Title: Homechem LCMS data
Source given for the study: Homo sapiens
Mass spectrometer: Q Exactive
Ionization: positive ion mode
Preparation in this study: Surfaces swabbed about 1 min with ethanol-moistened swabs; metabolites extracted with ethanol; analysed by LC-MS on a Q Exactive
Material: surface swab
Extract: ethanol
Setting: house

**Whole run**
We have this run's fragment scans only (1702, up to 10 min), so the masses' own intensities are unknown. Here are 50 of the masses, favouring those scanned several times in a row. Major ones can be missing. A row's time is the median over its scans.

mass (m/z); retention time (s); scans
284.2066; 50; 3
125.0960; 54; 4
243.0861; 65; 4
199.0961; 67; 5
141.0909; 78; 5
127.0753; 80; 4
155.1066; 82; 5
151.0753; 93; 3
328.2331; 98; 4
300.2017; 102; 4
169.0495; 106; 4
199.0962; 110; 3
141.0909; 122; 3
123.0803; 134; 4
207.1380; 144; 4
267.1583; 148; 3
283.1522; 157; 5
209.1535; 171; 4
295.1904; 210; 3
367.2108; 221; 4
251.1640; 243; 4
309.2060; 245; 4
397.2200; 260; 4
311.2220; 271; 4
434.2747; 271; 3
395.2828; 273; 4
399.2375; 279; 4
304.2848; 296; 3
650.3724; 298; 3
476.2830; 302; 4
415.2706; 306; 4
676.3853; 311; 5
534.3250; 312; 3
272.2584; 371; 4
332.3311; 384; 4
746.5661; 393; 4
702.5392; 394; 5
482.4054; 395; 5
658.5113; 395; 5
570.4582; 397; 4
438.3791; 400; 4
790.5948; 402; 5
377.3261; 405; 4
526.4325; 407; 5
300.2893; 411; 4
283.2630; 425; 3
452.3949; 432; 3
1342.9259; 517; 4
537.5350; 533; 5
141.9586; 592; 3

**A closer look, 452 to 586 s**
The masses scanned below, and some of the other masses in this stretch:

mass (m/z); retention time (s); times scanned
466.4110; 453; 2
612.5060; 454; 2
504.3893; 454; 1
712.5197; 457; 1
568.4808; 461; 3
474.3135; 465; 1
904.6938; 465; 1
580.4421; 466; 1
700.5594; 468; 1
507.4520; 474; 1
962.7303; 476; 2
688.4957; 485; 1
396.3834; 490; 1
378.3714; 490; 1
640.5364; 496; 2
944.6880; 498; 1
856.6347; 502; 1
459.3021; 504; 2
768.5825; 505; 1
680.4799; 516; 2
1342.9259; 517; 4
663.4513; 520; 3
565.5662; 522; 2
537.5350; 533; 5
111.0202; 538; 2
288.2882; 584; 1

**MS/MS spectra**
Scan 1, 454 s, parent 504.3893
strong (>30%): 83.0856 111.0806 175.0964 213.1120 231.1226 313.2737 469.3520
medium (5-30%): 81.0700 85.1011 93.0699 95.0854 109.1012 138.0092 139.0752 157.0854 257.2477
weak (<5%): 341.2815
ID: The ion is C27H54NO7+. Estimated probability 1.00. Class: Glycerolipids.
Annotated peaks:
- m/z 469.3520 C27H49O6+ (loss of H2O + NH3)
- m/z 313.2737 C19H37O3+
- m/z 257.2477 C16H33O2+
- m/z 231.1226 C11H19O5+
- m/z 213.1120 C11H17O4+
- m/z 175.0964 C8H15O4+
- m/z 157.0854 C8H13O3+
- m/z 139.0752 C8H11O2+
- m/z 111.0806 C7H11O+
- m/z 109.1012 C8H13+
- m/z 95.0854 C7H11+
- m/z 93.0699 C7H9+
- m/z 85.1011 C6H13+
- m/z 83.0856 C6H11+
- m/z 81.0700 C6H9+

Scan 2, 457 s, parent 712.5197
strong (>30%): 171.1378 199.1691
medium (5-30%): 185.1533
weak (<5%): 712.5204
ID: [M+NH4]+ of C36H70O12; best candidate, uncertain: CCCCCCCCCC(=O)OCCOCCOCCOCCOCCOCCOCCOCCOCCOC(=O)CCCCCCC. Estimated probability 0.66.
Annotated peaks:
- m/z 712.5204 C36H74NO12+ (precursor)
- m/z 199.1691 C12H23O2+
- m/z 185.1533 C11H21O2+
- m/z 171.1378 C10H19O2+
Structure candidates for C36H70O12 [M+NH4]+, most likely first:
- CCCCCCCCCC(=O)OCCOCCOCCOCCOCCOCCOCCOCCOCCOC(=O)CCCCCCC (0.66)
- CCCCCCCCCC(=O)OCCOCCOCCOCCOCCOCCOCCOCCOCCOC(=O)C(CC)CCCC (0.14)
- CCCCCCCCCCCC(=O)OCCOCCOCCOCCOCCOCCOCCOCCOCCOC(=O)CCCCC (0.03)
- none of these (0.17)

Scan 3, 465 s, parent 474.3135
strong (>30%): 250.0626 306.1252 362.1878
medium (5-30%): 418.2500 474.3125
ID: Ion formula probably C28H45NO3P+. Estimated probability 0.72. Class: Benzene and substituted derivatives.
Annotated peaks:
- m/z 474.3125 C28H45NO3P+ (precursor)
- m/z 418.2500 C24H37NO3P+ (loss of C4H8)
- m/z 362.1878 C20H29NO3P+
- m/z 306.1252 C16H21NO3P+
- m/z 250.0626 C12H13NO3P+
Structure candidates for C28H44NO3P [M+H]+, most likely first:
- CC(C)(C)c1ccc(OP(N)(=O)Oc2ccc(C(C)(C)C)cc2C(C)(C)C)c(C(C)(C)C)c1 (in silico) (0.18)
- none of these (0.82)

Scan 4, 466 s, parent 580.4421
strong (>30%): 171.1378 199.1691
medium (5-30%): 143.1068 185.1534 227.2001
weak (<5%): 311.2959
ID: Likely CCCCCCCCCC(=O)OCCOCCOCCOCCOCCOCCOC(=O)CCCCCCC (C30H58O9, [M+NH4]+). Estimated probability 0.73.
Annotated peaks:
- m/z 227.2001 C14H27O2+
- m/z 199.1691 C12H23O2+
- m/z 185.1534 C11H21O2+
- m/z 171.1378 C10H19O2+
- m/z 143.1068 C8H15O2+
Structure candidates for C30H58O9 [M+NH4]+, most likely first:
- CCCCCCCCCC(=O)OCCOCCOCCOCCOCCOCCOC(=O)CCCCCCC (0.73)
- CCCCCCCCCC(=O)OCCOCCOCCOCCOCCOCCOC(=O)C(CC)CCCC (0.06)
- none of these (0.21)

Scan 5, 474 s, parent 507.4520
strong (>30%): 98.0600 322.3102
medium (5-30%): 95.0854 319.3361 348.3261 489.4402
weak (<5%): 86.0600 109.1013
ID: Ion C31H59N2O3+; neutral C31H58N2O3, RDBE 4; structure open.
Annotated peaks:
- m/z 489.4402 C31H57N2O2+ (loss of H2O)
- m/z 348.3261 C23H42NO+
- m/z 322.3102 C21H40NO+
- m/z 319.3361 C23H43+
- m/z 109.1013 C8H13+
- m/z 98.0600 C5H8NO+
- m/z 95.0854 C7H11+
- m/z 86.0600 C4H8NO+

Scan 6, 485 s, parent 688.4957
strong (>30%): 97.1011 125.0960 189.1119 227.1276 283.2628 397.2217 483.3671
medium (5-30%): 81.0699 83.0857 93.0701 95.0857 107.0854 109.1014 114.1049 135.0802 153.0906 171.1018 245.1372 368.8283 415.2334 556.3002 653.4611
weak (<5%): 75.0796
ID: Ion formula probably C37H70NO10+.
Annotated peaks:
- m/z 653.4611 C37H65O9+ (loss of H2O + NH3)
- m/z 483.3671 C28H51O6+
- m/z 415.2334 C21H35O8+
- m/z 283.2628 C18H35O2+
- m/z 245.1372 C12H21O5+
- m/z 227.1276 C12H19O4+
- m/z 189.1119 C9H17O4+
- m/z 171.1018 C9H15O3+
- m/z 153.0906 C9H13O2+
- m/z 135.0802 C9H11O+
- m/z 109.1014 C8H13+
- m/z 107.0854 C8H11+
- m/z 97.1011 C7H13+
- m/z 95.0857 C7H11+
- m/z 93.0701 C7H9+
- m/z 83.0857 C6H11+
- m/z 81.0699 C6H9+
- m/z 75.0796 C4H11O+

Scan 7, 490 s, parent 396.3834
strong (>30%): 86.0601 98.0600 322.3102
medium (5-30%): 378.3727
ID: C25H50NO2+; most likely C25H49NO2 as [M+H]+. No structure assigned. Estimated probability 0.81.
Annotated peaks:
- m/z 378.3727 C25H48NO+ (loss of H2O)
- m/z 322.3102 C21H40NO+ (loss of C4H10O)
- m/z 98.0600 C5H8NO+
- m/z 86.0601 C4H8NO+

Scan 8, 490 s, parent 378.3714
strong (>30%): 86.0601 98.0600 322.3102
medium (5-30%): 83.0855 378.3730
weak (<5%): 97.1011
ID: Comes out with scan 7, and the two masses fit one molecule, C25H49NO2, as [M+H]+ there and [M+H-H2O]+ here. That would make the ion C25H48NO+.
Annotated peaks:
- m/z 378.3730 C25H48NO+ (precursor)
- m/z 322.3102 C21H40NO+ (loss of C4H8)
- m/z 98.0600 C5H8NO+
- m/z 97.1011 C7H13+
- m/z 86.0601 C4H8NO+
- m/z 83.0855 C6H11+

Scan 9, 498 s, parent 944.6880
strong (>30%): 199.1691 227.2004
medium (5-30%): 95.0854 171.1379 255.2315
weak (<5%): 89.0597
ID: C48H98NO16+; most likely C48H94O16 as [M+NH4]+. No structure assigned. Estimated probability 0.86.
Annotated peaks:
- m/z 255.2315 C16H31O2+
- m/z 227.2004 C14H27O2+
- m/z 199.1691 C12H23O2+
- m/z 171.1379 C10H19O2+
- m/z 95.0854 C7H11+
- m/z 89.0597 C4H9O2+
Structure candidates for C48H94O16 [M+NH4]+, most likely first:
- CCCCCCCCCCCCCC(=O)OCCOCCOCCOCCOCCOCCOCCOCCOCCOCCOCCOCCOCCOC(=O)CCCCCCC (in silico) (0.11)
- CCCCCCCCCCCC(=O)OCCOCCOCCOCCOCCOCCOCCOCCOCCOCCOCCOCCOCCOC(=O)CCCCCCCCC (in silico) (0.10)
- none of these (0.79)

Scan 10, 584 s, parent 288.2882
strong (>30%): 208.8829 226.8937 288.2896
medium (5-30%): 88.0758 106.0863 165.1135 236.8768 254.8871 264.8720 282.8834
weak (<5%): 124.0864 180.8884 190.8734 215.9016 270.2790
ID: Small ions: 106.0863 C4H12NO2+, 88.0758 C4H10NO+.

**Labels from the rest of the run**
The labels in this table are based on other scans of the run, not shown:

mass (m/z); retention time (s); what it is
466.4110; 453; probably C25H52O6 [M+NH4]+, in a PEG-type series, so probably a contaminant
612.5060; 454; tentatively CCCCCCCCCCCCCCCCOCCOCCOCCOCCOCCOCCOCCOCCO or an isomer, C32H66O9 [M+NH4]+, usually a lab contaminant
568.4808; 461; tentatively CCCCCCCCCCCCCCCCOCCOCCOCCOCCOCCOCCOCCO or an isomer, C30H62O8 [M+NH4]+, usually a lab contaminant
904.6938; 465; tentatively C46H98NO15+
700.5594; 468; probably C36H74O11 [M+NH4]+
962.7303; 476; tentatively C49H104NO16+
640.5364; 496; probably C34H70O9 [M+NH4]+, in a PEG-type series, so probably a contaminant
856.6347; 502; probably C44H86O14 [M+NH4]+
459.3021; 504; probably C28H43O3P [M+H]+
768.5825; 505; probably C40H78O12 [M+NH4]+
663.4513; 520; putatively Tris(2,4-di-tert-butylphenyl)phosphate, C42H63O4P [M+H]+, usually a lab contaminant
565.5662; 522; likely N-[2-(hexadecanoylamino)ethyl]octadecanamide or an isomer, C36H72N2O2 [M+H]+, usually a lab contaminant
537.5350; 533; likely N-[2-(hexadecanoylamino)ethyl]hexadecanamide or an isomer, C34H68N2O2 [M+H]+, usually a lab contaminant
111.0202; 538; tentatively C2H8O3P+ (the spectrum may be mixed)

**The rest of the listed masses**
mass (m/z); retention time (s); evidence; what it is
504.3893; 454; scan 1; C27H54NO7+
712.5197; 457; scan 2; tentatively CCCCCCCCCC(=O)OCCOCCOCCOCCOCCOCCOCCOCCOCCOC(=O)CCCCCCC, C36H70O12 [M+NH4]+, usually a lab contaminant
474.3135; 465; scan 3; tentatively C28H45NO3P+
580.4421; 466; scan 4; likely CCCCCCCCCC(=O)OCCOCCOCCOCCOCCOCCOC(=O)CCCCCCC, C30H58O9 [M+NH4]+, usually a lab contaminant
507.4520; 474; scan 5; C31H59N2O3+
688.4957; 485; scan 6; tentatively C37H70NO10+
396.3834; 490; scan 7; probably C25H49NO2 [M+H]+
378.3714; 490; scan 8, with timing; probably [M+H-H2O]+ of the molecule that gives 396.3834 (C25H49NO2)
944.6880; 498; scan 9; probably C48H94O16 [M+NH4]+
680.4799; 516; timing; probably [M+NH4]+ of the molecule that gives 663.4513 (putatively Tris(2,4-di-tert-butylphenyl)phosphate), usually a lab contaminant
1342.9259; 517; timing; probably [2M+NH4]+ of the molecule that gives 663.4513 (putatively Tris(2,4-di-tert-butylphenyl)phosphate), usually a lab contaminant
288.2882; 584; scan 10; unknown

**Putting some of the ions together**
- At 490 s, 2 masses probably come from one molecule, C25H49NO2: 396.3834 [M+H]+ and 378.3714 [M+H-H2O]+.
- At 520 s, 3 masses probably come from one molecule, putatively Tris(2,4-di-tert-butylphenyl)phosphate (C42H63O4P), usually a lab contaminant: 663.4513 [M+H]+, 680.4799 [M+NH4]+ and 1342.9259 [2M+NH4]+.